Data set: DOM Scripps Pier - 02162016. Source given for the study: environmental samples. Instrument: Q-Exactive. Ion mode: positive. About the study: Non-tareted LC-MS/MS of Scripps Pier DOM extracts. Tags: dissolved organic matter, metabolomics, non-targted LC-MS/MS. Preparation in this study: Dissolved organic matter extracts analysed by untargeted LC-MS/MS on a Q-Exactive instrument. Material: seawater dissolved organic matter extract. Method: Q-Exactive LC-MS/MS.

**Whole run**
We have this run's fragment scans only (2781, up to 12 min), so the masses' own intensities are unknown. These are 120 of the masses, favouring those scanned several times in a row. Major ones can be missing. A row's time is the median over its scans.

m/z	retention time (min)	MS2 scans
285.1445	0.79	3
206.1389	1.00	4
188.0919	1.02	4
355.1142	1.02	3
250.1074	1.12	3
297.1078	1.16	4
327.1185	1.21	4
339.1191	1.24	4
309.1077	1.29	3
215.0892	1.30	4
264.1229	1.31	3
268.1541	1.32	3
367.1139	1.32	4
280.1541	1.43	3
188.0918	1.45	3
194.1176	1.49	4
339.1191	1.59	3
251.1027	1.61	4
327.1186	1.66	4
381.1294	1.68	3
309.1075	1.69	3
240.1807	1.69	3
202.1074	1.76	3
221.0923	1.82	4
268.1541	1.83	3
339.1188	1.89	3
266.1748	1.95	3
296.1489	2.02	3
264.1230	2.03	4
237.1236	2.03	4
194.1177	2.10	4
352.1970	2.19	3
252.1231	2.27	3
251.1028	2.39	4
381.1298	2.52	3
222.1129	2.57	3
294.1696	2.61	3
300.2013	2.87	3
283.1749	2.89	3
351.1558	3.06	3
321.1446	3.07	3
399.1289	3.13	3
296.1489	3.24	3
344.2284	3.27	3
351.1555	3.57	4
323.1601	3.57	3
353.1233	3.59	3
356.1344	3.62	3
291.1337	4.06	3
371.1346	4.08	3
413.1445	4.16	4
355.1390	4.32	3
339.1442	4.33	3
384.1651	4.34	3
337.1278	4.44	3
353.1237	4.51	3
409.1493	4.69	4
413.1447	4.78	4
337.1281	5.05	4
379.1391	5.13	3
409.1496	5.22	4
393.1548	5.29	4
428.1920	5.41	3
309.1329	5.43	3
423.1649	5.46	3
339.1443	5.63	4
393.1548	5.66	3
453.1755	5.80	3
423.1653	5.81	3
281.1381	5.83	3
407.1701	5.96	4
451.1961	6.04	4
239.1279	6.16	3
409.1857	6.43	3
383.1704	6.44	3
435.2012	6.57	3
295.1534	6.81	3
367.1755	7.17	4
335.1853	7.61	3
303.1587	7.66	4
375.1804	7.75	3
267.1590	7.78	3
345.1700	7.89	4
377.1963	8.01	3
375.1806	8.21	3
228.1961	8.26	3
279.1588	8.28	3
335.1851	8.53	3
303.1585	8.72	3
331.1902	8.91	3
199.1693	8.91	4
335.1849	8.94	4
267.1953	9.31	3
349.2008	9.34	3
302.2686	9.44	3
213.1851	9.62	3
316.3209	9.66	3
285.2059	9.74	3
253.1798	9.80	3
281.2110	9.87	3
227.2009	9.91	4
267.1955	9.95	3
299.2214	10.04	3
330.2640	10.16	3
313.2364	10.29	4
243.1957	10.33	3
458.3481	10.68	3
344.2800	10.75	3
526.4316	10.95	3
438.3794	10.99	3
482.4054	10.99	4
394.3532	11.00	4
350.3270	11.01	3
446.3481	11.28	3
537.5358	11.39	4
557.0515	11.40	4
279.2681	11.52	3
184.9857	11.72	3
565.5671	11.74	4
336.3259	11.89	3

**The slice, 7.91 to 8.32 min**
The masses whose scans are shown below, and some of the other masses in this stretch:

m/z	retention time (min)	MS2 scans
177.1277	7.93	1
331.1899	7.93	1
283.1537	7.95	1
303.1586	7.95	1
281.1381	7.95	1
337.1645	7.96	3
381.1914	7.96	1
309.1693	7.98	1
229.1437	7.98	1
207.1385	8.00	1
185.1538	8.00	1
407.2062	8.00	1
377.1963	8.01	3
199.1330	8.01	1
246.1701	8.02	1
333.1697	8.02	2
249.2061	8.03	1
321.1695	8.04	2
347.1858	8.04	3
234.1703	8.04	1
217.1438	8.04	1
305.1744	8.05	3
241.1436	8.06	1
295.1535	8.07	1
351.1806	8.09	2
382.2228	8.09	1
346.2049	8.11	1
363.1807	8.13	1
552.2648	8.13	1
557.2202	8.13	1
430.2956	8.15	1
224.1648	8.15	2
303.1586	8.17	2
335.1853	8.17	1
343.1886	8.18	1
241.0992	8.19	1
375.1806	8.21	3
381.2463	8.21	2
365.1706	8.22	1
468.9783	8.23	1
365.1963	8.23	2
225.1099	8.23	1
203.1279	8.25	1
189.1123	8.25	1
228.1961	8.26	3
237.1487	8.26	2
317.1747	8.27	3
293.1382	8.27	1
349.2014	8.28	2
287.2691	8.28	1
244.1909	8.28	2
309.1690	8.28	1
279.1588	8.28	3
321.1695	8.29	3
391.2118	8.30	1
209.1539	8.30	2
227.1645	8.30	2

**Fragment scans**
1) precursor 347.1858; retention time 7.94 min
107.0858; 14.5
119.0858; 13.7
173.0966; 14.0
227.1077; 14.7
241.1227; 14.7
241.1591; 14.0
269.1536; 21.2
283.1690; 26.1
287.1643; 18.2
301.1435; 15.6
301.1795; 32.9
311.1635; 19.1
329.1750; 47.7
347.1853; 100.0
The ion is C20H27O5+. Estimated probability 0.99.
Annotated peaks: m/z 107.0858 C8H11+; m/z 119.0858 C9H11+; m/z 173.0966 C12H13O+; m/z 227.1077 C15H15O2+; m/z 241.1227 C16H17O2+; m/z 241.1591 C17H21O+; m/z 269.1536 C18H21O2+ (C2H6O3 lost); m/z 283.1690 C19H23O2+ (CH2O2 + H2O lost); m/z 287.1643 C18H23O3+ (C2H4O2 lost); m/z 301.1435 C18H21O4+ (C2H6O lost); m/z 301.1795 C19H25O3+ (CH2O2 lost); m/z 311.1635 C20H23O3+ (2 H2O lost); m/z 329.1750 C20H25O4+ (H2O lost); m/z 347.1853 C20H27O5+ precursor

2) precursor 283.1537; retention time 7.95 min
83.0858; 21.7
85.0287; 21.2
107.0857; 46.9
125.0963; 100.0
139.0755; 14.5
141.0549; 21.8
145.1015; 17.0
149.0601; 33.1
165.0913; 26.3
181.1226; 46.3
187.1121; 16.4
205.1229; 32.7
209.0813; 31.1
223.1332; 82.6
The ion is C15H23O5+. Estimated probability 1.00.
Annotated peaks: m/z 83.0858 C6H11+; m/z 85.0287 C4H5O2+; m/z 107.0857 C8H11+; m/z 125.0963 C8H13O+; m/z 139.0755 C8H11O2+; m/z 141.0549 C7H9O3+; m/z 145.1015 C11H13+; m/z 149.0601 C9H9O2+; m/z 165.0913 C10H13O2+; m/z 181.1226 C11H17O2+; m/z 187.1121 C13H15O+; m/z 205.1229 C13H17O2+ (C2H6O3 lost); m/z 209.0813 C11H13O4+ (C4H10O lost); m/z 223.1332 C13H19O3+ (C2H4O2 lost)

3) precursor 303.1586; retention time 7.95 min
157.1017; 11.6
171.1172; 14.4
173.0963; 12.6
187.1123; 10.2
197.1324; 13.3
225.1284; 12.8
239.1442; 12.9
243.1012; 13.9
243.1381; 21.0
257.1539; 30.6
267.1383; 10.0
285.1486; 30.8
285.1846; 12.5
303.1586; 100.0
The ion is C18H23O4+. Estimated probability 1.00.
Annotated peaks: m/z 157.1017 C12H13+; m/z 171.1172 C13H15+; m/z 173.0963 C12H13O+; m/z 187.1123 C13H15O+; m/z 197.1324 C15H17+; m/z 225.1284 C16H17O+ (C2H6O3 lost); m/z 239.1442 C17H19O+ (CH2O2 + H2O lost); m/z 243.1012 C15H15O3+ (C3H8O lost); m/z 243.1381 C16H19O2+ (C2H4O2 lost); m/z 257.1539 C17H21O2+ (CH2O2 lost); m/z 267.1383 C18H19O2+ (2 H2O lost); m/z 285.1486 C18H21O3+ (H2O lost); m/z 303.1586 C18H23O4+ precursor

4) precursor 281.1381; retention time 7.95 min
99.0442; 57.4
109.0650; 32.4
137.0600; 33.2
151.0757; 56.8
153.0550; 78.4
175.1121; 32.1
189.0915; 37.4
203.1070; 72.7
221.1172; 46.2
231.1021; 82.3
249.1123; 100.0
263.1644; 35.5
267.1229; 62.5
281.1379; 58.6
Ion C15H21O5+, likely [M+H]+ of C15H20O5; structure open. Estimated probability 0.88.
Annotated peaks: m/z 99.0442 C5H7O2+; m/z 109.0650 C7H9O+; m/z 137.0600 C8H9O2+; m/z 151.0757 C9H11O2+; m/z 153.0550 C8H9O3+; m/z 175.1121 C12H15O+; m/z 189.0915 C12H13O2+ (C3H8O3 lost); m/z 203.1070 C13H15O2+ (C2H6O3 lost); m/z 221.1172 C13H17O3+ (C2H4O2 lost); m/z 231.1021 C14H15O3+; m/z 249.1123 C14H17O4+ (CH4O lost); m/z 267.1229 C14H19O5+ (CH2 lost); m/z 281.1379 C15H21O5+ precursor

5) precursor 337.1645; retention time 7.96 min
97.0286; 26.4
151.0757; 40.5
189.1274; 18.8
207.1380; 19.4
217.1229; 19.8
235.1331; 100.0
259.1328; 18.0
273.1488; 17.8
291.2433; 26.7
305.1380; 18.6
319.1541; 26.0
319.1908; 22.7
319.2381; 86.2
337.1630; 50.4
The ion is C18H25O6+. This ion alone may not settle the call. Estimated probability 0.97.
Annotated peaks: m/z 97.0286 C5H5O2+; m/z 151.0757 C9H11O2+; m/z 189.1274 C13H17O+; m/z 207.1380 C13H19O2+; m/z 217.1229 C14H17O2+; m/z 235.1331 C14H19O3+; m/z 259.1328 C16H19O3+ (C2H6O3 lost); m/z 273.1488 C17H21O3+ (CH2O2 + H2O lost); m/z 305.1380 C17H21O5+ (CH4O lost); m/z 319.1541 C18H23O5+ (H2O lost); m/z 337.1630 C18H25O6+ precursor

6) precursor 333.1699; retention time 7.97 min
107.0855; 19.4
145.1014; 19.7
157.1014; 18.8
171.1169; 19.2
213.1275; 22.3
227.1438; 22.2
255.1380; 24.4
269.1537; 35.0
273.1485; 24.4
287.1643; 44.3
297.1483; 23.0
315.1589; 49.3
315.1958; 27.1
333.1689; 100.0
The ion is C19H25O5+. Estimated probability 1.00.
Annotated peaks: m/z 107.0855 C8H11+; m/z 145.1014 C11H13+; m/z 157.1014 C12H13+; m/z 171.1169 C13H15+; m/z 213.1275 C15H17O+; m/z 227.1438 C16H19O+; m/z 255.1380 C17H19O2+ (C2H6O3 lost); m/z 269.1537 C18H21O2+ (CH2O2 + H2O lost); m/z 273.1485 C17H21O3+ (C2H4O2 lost); m/z 287.1643 C18H23O3+ (CH2O2 lost); m/z 297.1483 C19H21O3+ (2 H2O lost); m/z 315.1589 C19H23O4+ (H2O lost); m/z 333.1689 C19H25O5+ precursor

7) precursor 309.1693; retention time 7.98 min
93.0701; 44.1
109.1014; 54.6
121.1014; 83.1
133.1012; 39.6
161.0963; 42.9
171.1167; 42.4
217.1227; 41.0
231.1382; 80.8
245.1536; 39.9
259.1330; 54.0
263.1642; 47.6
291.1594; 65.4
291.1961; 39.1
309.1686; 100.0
The ion is C17H25O5+. Estimated probability 1.00.
Annotated peaks: m/z 93.0701 C7H9+; m/z 109.1014 C8H13+; m/z 121.1014 C9H13+; m/z 133.1012 C10H13+; m/z 161.0963 C11H13O+; m/z 171.1167 C13H15+; m/z 217.1227 C14H17O2+ (C3H8O3 lost); m/z 231.1382 C15H19O2+ (C2H6O3 lost); m/z 245.1536 C16H21O2+ (CH2O2 + H2O lost); m/z 259.1330 C16H19O3+; m/z 263.1642 C16H23O3+ (CH2O2 lost); m/z 291.1594 C17H23O4+ (H2O lost); m/z 309.1686 C17H25O5+ precursor

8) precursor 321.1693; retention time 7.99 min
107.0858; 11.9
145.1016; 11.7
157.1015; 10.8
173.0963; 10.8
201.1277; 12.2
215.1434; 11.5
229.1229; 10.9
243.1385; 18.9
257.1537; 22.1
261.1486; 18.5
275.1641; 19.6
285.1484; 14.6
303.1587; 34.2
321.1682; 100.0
Ion C18H25O5+, likely [M+H]+ of C18H24O5; structure open. Estimated probability 0.88.
Annotated peaks: m/z 107.0858 C8H11+; m/z 145.1016 C11H13+; m/z 157.1015 C12H13+; m/z 173.0963 C12H13O+; m/z 201.1277 C14H17O+; m/z 215.1434 C15H19O+; m/z 229.1229 C15H17O2+ (C3H8O3 lost); m/z 243.1385 C16H19O2+ (C2H6O3 lost); m/z 257.1537 C17H21O2+ (CH2O2 + H2O lost); m/z 261.1486 C16H21O3+ (C2H4O2 lost); m/z 275.1641 C17H23O3+ (CH2O2 lost); m/z 285.1484 C18H21O3+ (2 H2O lost); m/z 303.1587 C18H23O4+ (H2O lost); m/z 321.1682 C18H25O5+ precursor

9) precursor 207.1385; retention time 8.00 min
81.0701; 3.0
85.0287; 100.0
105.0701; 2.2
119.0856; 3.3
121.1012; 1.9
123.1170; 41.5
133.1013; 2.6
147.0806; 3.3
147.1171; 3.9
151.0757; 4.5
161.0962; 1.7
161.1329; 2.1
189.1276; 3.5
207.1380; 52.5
The ion is C13H19O2+. Estimated probability 1.00.
Structure candidates, most likely first: 7% CC(O)=CC(=O)C1=C(C)C=CCC1(C)C as [M+H]+ (in silico); 3% CC(=O)CC(=O)C1=C(C)CC(O)CC1(C)C as [M+H-H2O]+; 90% not listed
Annotated peaks: m/z 85.0287 C4H5O2+; m/z 123.1170 C9H15+ (C4H4O2 lost); m/z 151.0757 C9H11O2+ (C4H8 lost); m/z 207.1380 C13H19O2+ precursor

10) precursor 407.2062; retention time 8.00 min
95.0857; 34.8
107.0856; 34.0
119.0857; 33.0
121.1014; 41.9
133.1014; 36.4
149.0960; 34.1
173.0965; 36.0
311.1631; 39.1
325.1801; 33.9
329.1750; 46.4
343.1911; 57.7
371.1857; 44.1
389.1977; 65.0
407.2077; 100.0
Ion C22H31O7+, likely [M+H]+ of C22H30O7; structure open. Estimated probability 0.83.
Structure candidates for C22H30O7 [M+H]+, most likely first: 8% COC1=CC(C)C2CC3OC(O)C(O)C4C(C)=C(OC)C(=O)C(C2(C)C1=O)C34C; 6% Picrasin E, COC1=CC(C)C2CC3OC(=O)CC4(O)C(C)C5OCOC5C(C2(C)C1=O)C34C; 3% COC1=CC(C)C2CC3OC(=O)CC4C(C)(O)C5OCOC5C(C2(C)C1=O)C34C; 83% not listed
Annotated peaks: m/z 95.0857 C7H11+; m/z 107.0856 C8H11+; m/z 119.0857 C9H11+; m/z 121.1014 C9H13+; m/z 133.1014 C10H13+; m/z 149.0960 C10H13O+; m/z 173.0965 C12H13O+; m/z 325.1801 C21H25O3+; m/z 329.1750 C20H25O4+ (C2H6O3 lost); m/z 343.1911 C21H27O4+ (CH2O2 + H2O lost); m/z 371.1857 C22H27O5+ (2 H2O lost); m/z 389.1977 C22H29O6+ (H2O lost); m/z 407.2077 C22H31O7+ precursor

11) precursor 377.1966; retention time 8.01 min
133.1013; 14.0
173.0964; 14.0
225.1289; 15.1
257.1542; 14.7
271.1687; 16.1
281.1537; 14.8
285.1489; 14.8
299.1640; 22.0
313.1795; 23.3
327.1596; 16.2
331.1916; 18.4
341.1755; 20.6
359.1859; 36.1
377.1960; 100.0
Ion C21H29O6+, likely [M+H]+ of C21H28O6; structure open. Estimated probability 0.87.
Annotated peaks: m/z 133.1013 C10H13+; m/z 173.0964 C12H13O+; m/z 257.1542 C17H21O2+; m/z 271.1687 C18H23O2+; m/z 281.1537 C19H21O2+; m/z 285.1489 C18H21O3+ (C3H8O3 lost); m/z 299.1640 C19H23O3+ (C2H6O3 lost); m/z 313.1795 C20H25O3+ (CH2O2 + H2O lost); m/z 327.1596 C20H23O4+; m/z 331.1916 C20H27O4+ (CH2O2 lost); m/z 341.1755 C21H25O4+ (2 H2O lost); m/z 359.1859 C21H27O5+ (H2O lost); m/z 377.1960 C21H29O6+ precursor

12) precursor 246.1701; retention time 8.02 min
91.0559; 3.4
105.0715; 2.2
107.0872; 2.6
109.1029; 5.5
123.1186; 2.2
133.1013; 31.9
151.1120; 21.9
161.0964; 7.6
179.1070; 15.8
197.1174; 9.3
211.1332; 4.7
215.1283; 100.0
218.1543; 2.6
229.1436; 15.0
The ion is C12H24NO4+. Estimated probability 1.00.
Annotated peaks: m/z 133.1013 C10H13+; m/z 151.1120 C10H15O+; m/z 161.0964 C11H13O+; m/z 179.1070 C11H15O2+; m/z 197.1174 C11H17O3+; m/z 211.1332 C12H19O3+ (H2O + NH3 lost); m/z 215.1283 C11H19O4+ (CH5N lost); m/z 229.1436 C12H21O4+ (NH3 lost)

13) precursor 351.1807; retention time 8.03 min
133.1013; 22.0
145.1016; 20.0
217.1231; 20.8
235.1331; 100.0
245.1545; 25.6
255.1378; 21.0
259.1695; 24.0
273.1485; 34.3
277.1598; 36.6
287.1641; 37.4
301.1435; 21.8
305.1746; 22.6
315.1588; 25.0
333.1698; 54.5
Ion C19H27O6+, likely [M+H]+ of C19H26O6; structure open. Estimated probability 0.87.
Annotated peaks: m/z 133.1013 C10H13+; m/z 145.1016 C11H13+; m/z 217.1231 C14H17O2+; m/z 235.1331 C14H19O3+; m/z 245.1545 C16H21O2+; m/z 255.1378 C17H19O2+; m/z 259.1695 C17H23O2+ (C2H4O4 lost); m/z 273.1485 C17H21O3+ (C2H6O3 lost); m/z 287.1641 C18H23O3+ (CH2O2 + H2O lost); m/z 301.1435 C18H21O4+; m/z 305.1746 C18H25O4+ (CH2O2 lost); m/z 315.1588 C19H23O4+ (2 H2O lost); m/z 333.1698 C19H25O5+ (H2O lost)

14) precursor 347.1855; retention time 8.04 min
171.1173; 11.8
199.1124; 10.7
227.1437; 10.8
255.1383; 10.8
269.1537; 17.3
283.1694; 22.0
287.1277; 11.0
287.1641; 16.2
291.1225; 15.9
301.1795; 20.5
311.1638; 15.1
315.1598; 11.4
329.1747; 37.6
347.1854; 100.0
The ion is C20H27O5+. Estimated probability 0.99.
Annotated peaks: m/z 171.1173 C13H15+; m/z 199.1124 C14H15O+; m/z 227.1437 C16H19O+; m/z 255.1383 C17H19O2+ (C3H8O3 lost); m/z 269.1537 C18H21O2+ (C2H6O3 lost); m/z 283.1694 C19H23O2+ (CH2O2 + H2O lost); m/z 287.1277 C17H19O4+ (C3H8O lost); m/z 287.1641 C18H23O3+ (C2H4O2 lost); m/z 291.1225 C16H19O5+ (C4H8 lost); m/z 301.1795 C19H25O3+ (CH2O2 lost); m/z 311.1638 C20H23O3+ (2 H2O lost); m/z 315.1598 C19H23O4+ (CH4O lost); m/z 329.1747 C20H25O4+ (H2O lost); m/z 347.1854 C20H27O5+ precursor

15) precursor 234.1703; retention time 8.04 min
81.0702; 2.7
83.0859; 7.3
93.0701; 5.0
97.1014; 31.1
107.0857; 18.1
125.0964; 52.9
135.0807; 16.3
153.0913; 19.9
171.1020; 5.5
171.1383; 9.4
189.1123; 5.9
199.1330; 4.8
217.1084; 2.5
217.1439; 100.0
The ion is C11H24NO4+. Estimated probability 1.00.
Annotated peaks: m/z 83.0859 C6H11+; m/z 93.0701 C7H9+; m/z 97.1014 C7H13+; m/z 107.0857 C8H11+; m/z 125.0964 C8H13O+; m/z 135.0807 C9H11O+; m/z 153.0913 C9H13O2+; m/z 171.1020 C9H15O3+; m/z 171.1383 C10H19O2+ (CH5NO2 lost); m/z 189.1123 C9H17O4+ (C2H7N lost); m/z 199.1330 C11H19O3+ (H2O + NH3 lost); m/z 217.1439 C11H21O4+ (NH3 lost)

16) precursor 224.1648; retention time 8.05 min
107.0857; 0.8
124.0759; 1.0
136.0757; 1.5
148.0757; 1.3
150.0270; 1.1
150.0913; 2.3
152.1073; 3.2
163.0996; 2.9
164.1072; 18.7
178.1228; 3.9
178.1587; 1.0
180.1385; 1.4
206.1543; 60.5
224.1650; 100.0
Ion C13H22NO2+, likely [M+H]+ of C13H21NO2; structure open. Estimated probability 0.86.
Annotated peaks: m/z 152.1073 C9H14NO+ (C4H8O lost); m/z 164.1072 C10H14NO+ (C3H8O lost); m/z 178.1228 C11H16NO+ (C2H6O lost); m/z 206.1543 C13H20NO+ (H2O lost); m/z 224.1650 C13H22NO2+ precursor

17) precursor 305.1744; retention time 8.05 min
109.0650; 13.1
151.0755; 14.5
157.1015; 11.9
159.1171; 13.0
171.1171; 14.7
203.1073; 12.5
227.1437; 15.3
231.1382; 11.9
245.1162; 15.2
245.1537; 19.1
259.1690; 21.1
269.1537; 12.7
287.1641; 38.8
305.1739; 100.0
The ion is C18H25O4+. Estimated probability 1.00.
Annotated peaks: m/z 109.0650 C7H9O+; m/z 151.0755 C9H11O2+; m/z 157.1015 C12H13+; m/z 159.1171 C12H15+; m/z 171.1171 C13H15+; m/z 203.1073 C13H15O2+; m/z 227.1437 C16H19O+ (C2H6O3 lost); m/z 231.1382 C15H19O2+ (C3H6O2 lost); m/z 245.1537 C16H21O2+ (C2H4O2 lost); m/z 259.1690 C17H23O2+ (CH2O2 lost); m/z 269.1537 C18H21O2+ (2 H2O lost); m/z 287.1641 C18H23O3+ (H2O lost); m/z 305.1739 C18H25O4+ precursor

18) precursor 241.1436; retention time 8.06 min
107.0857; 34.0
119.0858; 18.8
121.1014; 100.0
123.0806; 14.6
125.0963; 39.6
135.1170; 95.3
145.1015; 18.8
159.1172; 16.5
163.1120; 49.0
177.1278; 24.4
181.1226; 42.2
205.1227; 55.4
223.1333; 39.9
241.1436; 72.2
Ion C13H21O4+, likely [M+H]+ of C13H20O4; structure open. Estimated probability 0.96.
Annotated peaks: m/z 107.0857 C8H11+; m/z 119.0858 C9H11+; m/z 121.1014 C9H13+; m/z 123.0806 C8H11O+; m/z 125.0963 C8H13O+; m/z 135.1170 C10H15+; m/z 145.1015 C11H13+; m/z 159.1172 C12H15+; m/z 163.1120 C11H15O+ (C2H6O3 lost); m/z 177.1278 C12H17O+ (CH2O2 + H2O lost); m/z 181.1226 C11H17O2+ (C2H4O2 lost); m/z 205.1227 C13H17O2+ (2 H2O lost); m/z 223.1333 C13H19O3+ (H2O lost); m/z 241.1436 C13H21O4+ precursor

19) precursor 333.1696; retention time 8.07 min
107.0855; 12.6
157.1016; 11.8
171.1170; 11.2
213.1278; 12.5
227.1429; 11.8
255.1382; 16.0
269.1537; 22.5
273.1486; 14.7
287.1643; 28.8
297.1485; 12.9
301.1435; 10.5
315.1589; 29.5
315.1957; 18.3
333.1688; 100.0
The ion is C19H25O5+. Estimated probability 1.00.
Annotated peaks: m/z 107.0855 C8H11+; m/z 157.1016 C12H13+; m/z 171.1170 C13H15+; m/z 213.1278 C15H17O+; m/z 227.1429 C16H19O+; m/z 255.1382 C17H19O2+ (C2H6O3 lost); m/z 269.1537 C18H21O2+ (CH2O2 + H2O lost); m/z 273.1486 C17H21O3+ (C2H4O2 lost); m/z 287.1643 C18H23O3+ (CH2O2 lost); m/z 297.1485 C19H21O3+ (2 H2O lost); m/z 301.1435 C18H21O4+ (CH4O lost); m/z 315.1589 C19H23O4+ (H2O lost); m/z 333.1688 C19H25O5+ precursor

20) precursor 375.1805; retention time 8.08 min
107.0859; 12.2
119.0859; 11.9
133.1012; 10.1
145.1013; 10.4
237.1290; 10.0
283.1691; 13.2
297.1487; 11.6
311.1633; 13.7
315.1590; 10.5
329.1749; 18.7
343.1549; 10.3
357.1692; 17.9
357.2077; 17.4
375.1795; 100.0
The ion is C21H27O6+. Estimated probability 1.00.
Annotated peaks: m/z 107.0859 C8H11+; m/z 119.0859 C9H11+; m/z 133.1012 C10H13+; m/z 145.1013 C11H13+; m/z 283.1691 C19H23O2+ (C2H4O4 lost); m/z 297.1487 C19H21O3+ (C2H6O3 lost); m/z 315.1590 C19H23O4+ (C2H4O2 lost); m/z 329.1749 C20H25O4+ (CH2O2 lost); m/z 343.1549 C20H23O5+ (CH4O lost); m/z 357.1692 C21H25O5+ (H2O lost); m/z 375.1795 C21H27O6+ precursor

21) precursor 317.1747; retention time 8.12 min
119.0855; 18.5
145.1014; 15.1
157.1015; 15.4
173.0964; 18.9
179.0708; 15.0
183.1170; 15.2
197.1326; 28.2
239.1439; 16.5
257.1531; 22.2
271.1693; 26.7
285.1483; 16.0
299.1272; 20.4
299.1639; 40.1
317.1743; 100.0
The ion is C19H25O4+. Estimated probability 1.00.
Annotated peaks: m/z 119.0855 C9H11+; m/z 145.1014 C11H13+; m/z 157.1015 C12H13+; m/z 173.0964 C12H13O+; m/z 179.0708 C10H11O3+; m/z 183.1170 C14H15+; m/z 197.1326 C15H17+; m/z 239.1439 C17H19O+ (C2H6O3 lost); m/z 257.1531 C17H21O2+ (C2H4O2 lost); m/z 271.1693 C18H23O2+ (CH2O2 lost); m/z 285.1483 C18H21O3+ (CH4O lost); m/z 299.1639 C19H23O3+ (H2O lost); m/z 317.1743 C19H25O4+ precursor

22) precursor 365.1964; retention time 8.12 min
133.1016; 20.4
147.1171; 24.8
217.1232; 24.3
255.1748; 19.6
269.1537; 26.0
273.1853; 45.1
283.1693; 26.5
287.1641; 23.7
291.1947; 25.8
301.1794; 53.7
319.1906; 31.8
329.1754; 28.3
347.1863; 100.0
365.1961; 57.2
The ion is C20H29O6+. Estimated probability 1.00.
Annotated peaks: m/z 133.1016 C10H13+; m/z 147.1171 C11H15+; m/z 217.1232 C14H17O2+; m/z 255.1748 C18H23O+; m/z 269.1537 C18H21O2+; m/z 273.1853 C18H25O2+ (C2H4O4 lost); m/z 283.1693 C19H23O2+; m/z 287.1641 C18H23O3+ (C2H6O3 lost); m/z 301.1794 C19H25O3+ (CH2O2 + H2O lost); m/z 319.1906 C19H27O4+ (CH2O2 lost); m/z 329.1754 C20H25O4+ (2 H2O lost); m/z 347.1863 C20H27O5+ (H2O lost); m/z 365.1961 C20H29O6+ precursor

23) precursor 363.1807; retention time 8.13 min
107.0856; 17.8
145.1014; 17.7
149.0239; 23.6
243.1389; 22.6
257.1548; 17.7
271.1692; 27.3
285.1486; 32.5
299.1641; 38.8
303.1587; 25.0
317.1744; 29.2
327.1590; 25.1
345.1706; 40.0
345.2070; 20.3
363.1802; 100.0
Ion C20H27O6+, likely [M+H]+ of C20H26O6; structure open. Estimated probability 0.93.
Annotated peaks: m/z 107.0856 C8H11+; m/z 145.1014 C11H13+; m/z 149.0239 C8H5O3+; m/z 243.1389 C16H19O2+; m/z 257.1548 C17H21O2+; m/z 271.1692 C18H23O2+ (C2H4O4 lost); m/z 285.1486 C18H21O3+ (C2H6O3 lost); m/z 299.1641 C19H23O3+ (CH2O2 + H2O lost); m/z 303.1587 C18H23O4+ (C2H4O2 lost); m/z 317.1744 C19H25O4+ (CH2O2 lost); m/z 327.1590 C20H23O4+ (2 H2O lost); m/z 345.1706 C20H25O5+ (H2O lost); m/z 363.1802 C20H27O6+ precursor

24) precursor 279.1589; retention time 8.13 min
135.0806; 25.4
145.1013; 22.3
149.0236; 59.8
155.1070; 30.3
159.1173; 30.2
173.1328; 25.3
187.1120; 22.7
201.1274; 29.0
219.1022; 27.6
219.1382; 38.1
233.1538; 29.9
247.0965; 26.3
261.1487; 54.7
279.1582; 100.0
Ion C16H23O4+, likely [M+H]+ of C16H22O4; structure open. Estimated probability 0.83.
Annotated peaks: m/z 135.0806 C9H11O+; m/z 145.1013 C11H13+; m/z 149.0236 C8H5O3+; m/z 155.1070 C9H15O2+; m/z 159.1173 C12H15+; m/z 173.1328 C13H17+; m/z 187.1120 C13H15O+ (C3H8O3 lost); m/z 201.1274 C14H17O+ (C2H6O3 lost); m/z 219.1022 C13H15O3+ (C3H8O lost); m/z 219.1382 C14H19O2+ (C2H4O2 lost); m/z 233.1538 C15H21O2+ (CH2O2 lost); m/z 261.1487 C16H21O3+ (H2O lost); m/z 279.1582 C16H23O4+ precursor

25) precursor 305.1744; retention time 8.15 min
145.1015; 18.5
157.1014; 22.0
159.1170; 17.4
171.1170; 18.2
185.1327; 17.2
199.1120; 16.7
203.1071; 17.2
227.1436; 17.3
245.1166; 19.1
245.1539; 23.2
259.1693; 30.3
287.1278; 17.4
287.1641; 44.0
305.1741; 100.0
The ion is C18H25O4+. Estimated probability 1.00.
Annotated peaks: m/z 145.1015 C11H13+; m/z 157.1014 C12H13+; m/z 159.1170 C12H15+; m/z 171.1170 C13H15+; m/z 185.1327 C14H17+; m/z 199.1120 C14H15O+; m/z 203.1071 C13H15O2+; m/z 227.1436 C16H19O+ (C2H6O3 lost); m/z 245.1166 C15H17O3+ (C3H8O lost); m/z 245.1539 C16H21O2+ (C2H4O2 lost); m/z 259.1693 C17H23O2+ (CH2O2 lost); m/z 287.1641 C18H23O3+ (H2O lost); m/z 305.1741 C18H25O4+ precursor

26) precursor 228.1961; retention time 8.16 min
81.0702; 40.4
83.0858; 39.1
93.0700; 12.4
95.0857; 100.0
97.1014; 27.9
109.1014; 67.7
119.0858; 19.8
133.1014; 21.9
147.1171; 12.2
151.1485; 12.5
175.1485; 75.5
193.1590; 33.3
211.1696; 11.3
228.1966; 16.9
The ion is C13H26NO2+. Estimated probability 1.00.
Annotated peaks: m/z 81.0702 C6H9+; m/z 83.0858 C6H11+; m/z 93.0700 C7H9+; m/z 95.0857 C7H11+; m/z 97.1014 C7H13+; m/z 109.1014 C8H13+; m/z 119.0858 C9H11+; m/z 133.1014 C10H13+; m/z 147.1171 C11H15+; m/z 151.1485 C11H19+ (C2H7NO2 lost); m/z 175.1485 C13H19+ (2 H2O + NH3 lost); m/z 193.1590 C13H21O+ (H2O + NH3 lost); m/z 211.1696 C13H23O2+ (NH3 lost); m/z 228.1966 C13H26NO2+ precursor

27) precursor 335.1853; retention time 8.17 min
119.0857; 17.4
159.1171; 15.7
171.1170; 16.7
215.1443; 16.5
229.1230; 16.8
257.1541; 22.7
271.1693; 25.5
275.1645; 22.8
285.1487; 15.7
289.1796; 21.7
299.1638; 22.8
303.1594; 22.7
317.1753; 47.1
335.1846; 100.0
The ion is C19H27O5+. Estimated probability 1.00.
Annotated peaks: m/z 119.0857 C9H11+; m/z 159.1171 C12H15+; m/z 171.1170 C13H15+; m/z 215.1443 C15H19O+; m/z 229.1230 C15H17O2+; m/z 257.1541 C17H21O2+ (C2H6O3 lost); m/z 271.1693 C18H23O2+ (CH2O2 + H2O lost); m/z 275.1645 C17H23O3+ (C2H4O2 lost); m/z 285.1487 C18H21O3+; m/z 289.1796 C18H25O3+ (CH2O2 lost); m/z 299.1638 C19H23O3+ (2 H2O lost); m/z 303.1594 C18H23O4+ (CH4O lost); m/z 317.1753 C19H25O4+ (H2O lost); m/z 335.1846 C19H27O5+ precursor

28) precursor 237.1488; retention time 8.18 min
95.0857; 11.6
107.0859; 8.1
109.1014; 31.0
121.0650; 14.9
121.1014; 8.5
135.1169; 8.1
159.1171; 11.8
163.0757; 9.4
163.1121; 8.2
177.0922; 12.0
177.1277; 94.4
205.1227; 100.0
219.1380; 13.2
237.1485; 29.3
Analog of Methyl jasmonate (CCC=CCC1C(=O)CCC1CC(=O)OC); mass difference +12.0000, +C. 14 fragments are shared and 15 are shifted. So [M+H]+ of C14H20O3. Treat the relationship as a lead only.
Annotated peaks: m/z 95.0857 C7H11+; m/z 107.0859 C8H11+; m/z 109.1014 C8H13+; m/z 121.0650 C8H9O+; m/z 121.1014 C9H13+; m/z 135.1169 C10H15+; m/z 159.1171 C12H15+ (C2H6O3 lost); m/z 163.0757 C10H11O2+ (C4H10O lost); m/z 163.1121 C11H15O+ (C3H6O2 lost); m/z 177.0922 C11H13O2+ (C3H8O lost); m/z 177.1277 C12H17O+ (C2H4O2 lost); m/z 205.1227 C13H17O2+ (CH4O lost); m/z 219.1380 C14H19O2+ (H2O lost); m/z 237.1485 C14H21O3+ precursor

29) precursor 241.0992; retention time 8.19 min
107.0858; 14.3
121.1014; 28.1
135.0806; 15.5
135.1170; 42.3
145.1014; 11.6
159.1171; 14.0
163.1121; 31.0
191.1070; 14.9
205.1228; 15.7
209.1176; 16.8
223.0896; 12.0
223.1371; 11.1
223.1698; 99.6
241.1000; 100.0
The ion is C13H18ClO2+. Estimated probability 0.99.
Annotated peaks: m/z 107.0858 C8H11+; m/z 121.1014 C9H13+; m/z 135.0806 C9H11O+; m/z 135.1170 C10H15+; m/z 145.1014 C11H13+ (C2H5ClO2 lost); m/z 159.1171 C12H15+ (CH3ClO2 lost); m/z 163.1121 C11H15O+ (C2H3ClO lost); m/z 191.1070 C12H15O2+ (CH3Cl lost); m/z 205.1228 C13H17O2+ (HCl lost); m/z 223.0896 C13H16ClO+ (H2O lost); m/z 241.1000 C13H18ClO2+ precursor

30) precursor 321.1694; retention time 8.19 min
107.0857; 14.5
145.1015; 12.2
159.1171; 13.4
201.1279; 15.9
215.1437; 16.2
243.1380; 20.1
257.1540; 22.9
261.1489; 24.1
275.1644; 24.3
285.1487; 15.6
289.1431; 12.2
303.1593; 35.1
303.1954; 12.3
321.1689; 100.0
Ion C18H25O5+, likely [M+H]+ of C18H24O5; structure open. Estimated probability 0.89.
Annotated peaks: m/z 107.0857 C8H11+; m/z 145.1015 C11H13+; m/z 159.1171 C12H15+; m/z 201.1279 C14H17O+; m/z 215.1437 C15H19O+; m/z 243.1380 C16H19O2+ (C2H6O3 lost); m/z 257.1540 C17H21O2+ (CH2O2 + H2O lost); m/z 261.1489 C16H21O3+ (C2H4O2 lost); m/z 275.1644 C17H23O3+ (CH2O2 lost); m/z 285.1487 C18H21O3+ (2 H2O lost); m/z 289.1431 C17H21O4+ (CH4O lost); m/z 303.1593 C18H23O4+ (H2O lost); m/z 321.1689 C18H25O5+ precursor

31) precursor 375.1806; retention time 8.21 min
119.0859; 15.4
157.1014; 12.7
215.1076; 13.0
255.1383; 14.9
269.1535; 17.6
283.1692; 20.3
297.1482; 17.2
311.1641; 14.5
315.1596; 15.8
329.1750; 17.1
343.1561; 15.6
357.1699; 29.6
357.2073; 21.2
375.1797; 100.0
The ion is C21H27O6+. Estimated probability 1.00.
Annotated peaks: m/z 119.0859 C9H11+; m/z 157.1014 C12H13+; m/z 215.1076 C14H15O2+; m/z 255.1383 C17H19O2+; m/z 269.1535 C18H21O2+; m/z 283.1692 C19H23O2+ (C2H4O4 lost); m/z 297.1482 C19H21O3+ (C2H6O3 lost); m/z 311.1641 C20H23O3+ (CH2O2 + H2O lost); m/z 315.1596 C19H23O4+ (C2H4O2 lost); m/z 329.1750 C20H25O4+ (CH2O2 lost); m/z 357.1699 C21H25O5+ (H2O lost); m/z 375.1797 C21H27O6+ precursor

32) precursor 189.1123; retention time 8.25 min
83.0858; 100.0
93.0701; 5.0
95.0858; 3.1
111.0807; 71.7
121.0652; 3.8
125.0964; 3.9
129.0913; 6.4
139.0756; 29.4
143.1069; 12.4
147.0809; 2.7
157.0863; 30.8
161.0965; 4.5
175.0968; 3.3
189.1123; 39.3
The ion is C9H17O4+. Estimated probability 1.00.
Annotated peaks: m/z 83.0858 C6H11+; m/z 93.0701 C7H9+; m/z 111.0807 C7H11O+ (C2H6O3 lost); m/z 129.0913 C7H13O2+ (C2H4O2 lost); m/z 139.0756 C8H11O2+; m/z 143.1069 C8H15O2+ (CH2O2 lost); m/z 157.0863 C8H13O3+ (CH4O lost); m/z 189.1123 C9H17O4+ precursor

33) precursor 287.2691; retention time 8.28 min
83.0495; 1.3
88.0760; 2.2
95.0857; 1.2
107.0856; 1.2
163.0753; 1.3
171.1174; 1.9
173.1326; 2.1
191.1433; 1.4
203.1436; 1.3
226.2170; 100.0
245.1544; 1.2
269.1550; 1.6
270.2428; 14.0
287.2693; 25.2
Ion C16H35N2O2+, likely [M+H]+ of C16H34N2O2; structure open. Estimated probability 0.99.
Structure candidates for C16H34N2O2 [M+H]+, most likely first: 46% N-[2-(2-hydroxyethylamino)ethyl]dodecanamide, CCCCCCCCCCCC(=O)NCCNCCO; 54% not listed
Annotated peaks: m/z 226.2170 C14H28NO+ (C2H7NO lost); m/z 270.2428 C16H32NO2+ (NH3 lost); m/z 287.2693 C16H35N2O2+ precursor

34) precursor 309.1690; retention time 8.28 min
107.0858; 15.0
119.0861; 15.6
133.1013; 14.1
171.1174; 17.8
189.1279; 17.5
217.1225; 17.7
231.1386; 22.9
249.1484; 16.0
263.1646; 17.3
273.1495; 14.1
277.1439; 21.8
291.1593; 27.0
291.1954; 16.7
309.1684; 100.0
Ion formula probably C17H25O5+. Estimated probability 0.85.
Annotated peaks: m/z 107.0858 C8H11+; m/z 119.0861 C9H11+; m/z 133.1013 C10H13+; m/z 171.1174 C13H15+; m/z 189.1279 C13H17O+; m/z 217.1225 C14H17O2+ (C3H8O3 lost); m/z 231.1386 C15H19O2+ (C2H6O3 lost); m/z 249.1484 C15H21O3+ (C2H4O2 lost); m/z 263.1646 C16H23O3+ (CH2O2 lost); m/z 273.1495 C17H21O3+ (2 H2O lost); m/z 277.1439 C16H21O4+ (CH4O lost); m/z 291.1593 C17H23O4+ (H2O lost); m/z 309.1684 C17H25O5+ precursor

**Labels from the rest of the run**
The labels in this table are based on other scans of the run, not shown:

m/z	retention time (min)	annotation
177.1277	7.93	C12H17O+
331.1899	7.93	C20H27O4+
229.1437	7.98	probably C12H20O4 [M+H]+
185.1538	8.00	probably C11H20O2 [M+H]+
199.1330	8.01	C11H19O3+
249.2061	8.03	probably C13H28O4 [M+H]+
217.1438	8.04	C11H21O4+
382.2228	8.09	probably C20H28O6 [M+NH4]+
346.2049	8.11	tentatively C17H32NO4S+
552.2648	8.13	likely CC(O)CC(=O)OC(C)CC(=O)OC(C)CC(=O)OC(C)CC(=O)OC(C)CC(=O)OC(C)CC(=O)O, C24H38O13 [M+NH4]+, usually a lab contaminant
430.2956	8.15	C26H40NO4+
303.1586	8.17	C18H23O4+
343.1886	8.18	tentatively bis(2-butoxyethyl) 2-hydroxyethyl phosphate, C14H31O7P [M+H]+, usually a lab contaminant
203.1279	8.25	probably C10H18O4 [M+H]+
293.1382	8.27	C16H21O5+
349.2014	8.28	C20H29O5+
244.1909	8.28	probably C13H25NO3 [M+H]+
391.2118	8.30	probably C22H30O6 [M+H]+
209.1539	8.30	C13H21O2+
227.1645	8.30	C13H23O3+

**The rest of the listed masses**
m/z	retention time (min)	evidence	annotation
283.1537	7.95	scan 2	C15H23O5+
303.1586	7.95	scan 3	C18H23O4+
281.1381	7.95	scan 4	probably C15H20O5 [M+H]+
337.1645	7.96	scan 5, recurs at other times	probably C18H25O6+ (perhaps background, or a peak's tail)
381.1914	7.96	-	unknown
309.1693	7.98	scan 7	C17H25O5+
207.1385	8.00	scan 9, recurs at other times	C13H19O2+ (perhaps background, or a peak's tail)
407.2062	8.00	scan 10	probably C22H30O7 [M+H]+
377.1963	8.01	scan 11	probably C21H28O6 [M+H]+
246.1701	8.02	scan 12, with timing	probably [M+NH4]+ of the molecule that gives 229.1437 (C12H20O4)
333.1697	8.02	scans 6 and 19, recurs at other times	C19H25O5+ (perhaps background, or a peak's tail)
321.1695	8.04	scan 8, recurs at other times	probably C18H24O5 [M+H]+ (perhaps background, or a peak's tail)
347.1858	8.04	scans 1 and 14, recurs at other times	C20H27O5+ (perhaps background, or a peak's tail)
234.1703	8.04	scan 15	C11H24NO4+
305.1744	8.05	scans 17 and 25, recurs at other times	C18H25O4+ (perhaps background, or a peak's tail)
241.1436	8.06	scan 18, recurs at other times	probably C13H20O4 [M+H]+ (perhaps background, or a peak's tail)
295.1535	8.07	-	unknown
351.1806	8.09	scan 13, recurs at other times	probably C19H26O6 [M+H]+ (perhaps background, or a peak's tail)
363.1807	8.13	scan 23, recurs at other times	probably C20H26O6 [M+H]+ (perhaps background, or a peak's tail)
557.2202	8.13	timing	probably [M+Na]+ of the molecule that gives 552.2648 (C24H38O13), usually a lab contaminant
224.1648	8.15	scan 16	probably C13H21NO2 [M+H]+
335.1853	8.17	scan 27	C19H27O5+
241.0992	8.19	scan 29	C13H18ClO2+
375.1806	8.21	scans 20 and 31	C21H27O6+
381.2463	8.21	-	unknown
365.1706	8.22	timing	probably [M+Na]+ of the molecule that gives 343.1886 (tentatively bis(2-butoxyethyl) 2-hydroxyethyl phosphate), usually a lab contaminant
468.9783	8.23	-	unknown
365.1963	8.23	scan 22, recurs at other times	C20H29O6+ (perhaps background, or a peak's tail)
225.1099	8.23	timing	probably [M+Na]+ of the molecule that gives 203.1279 (C10H18O4)
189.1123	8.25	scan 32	C9H17O4+
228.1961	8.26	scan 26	C13H26NO2+
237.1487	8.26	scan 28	probably C14H20O3 [M+H]+
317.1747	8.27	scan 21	C19H25O4+
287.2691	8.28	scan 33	probably C16H34N2O2 [M+H]+
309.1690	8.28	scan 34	tentatively C17H25O5+
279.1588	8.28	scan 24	probably C16H22O4 [M+H]+
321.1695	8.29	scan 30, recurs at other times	probably C18H24O5 [M+H]+ (perhaps background, or a peak's tail)

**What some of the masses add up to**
- At 7.98 min, 2 masses probably come from one molecule, C12H20O4: 229.1437 [M+H]+ and 246.1701 [M+NH4]+.
- At 8.13 min, 2 masses probably come from one molecule, likely CC(O)CC(=O)OC(C)CC(=O)OC(C)CC(=O)OC(C)CC(=O)OC(C)CC(=O)OC(C)CC(=O)O (C24H38O13), usually a lab contaminant: 552.2648 [M+NH4]+ and 557.2202 [M+Na]+.
- At 8.18 min, 2 masses probably come from one molecule, tentatively bis(2-butoxyethyl) 2-hydroxyethyl phosphate (C14H31O7P), usually a lab contaminant: 343.1886 [M+H]+ and 365.1706 [M+Na]+.
- At 8.25 min, 2 masses probably come from one molecule, C10H18O4: 203.1279 [M+H]+ and 225.1099 [M+Na]+.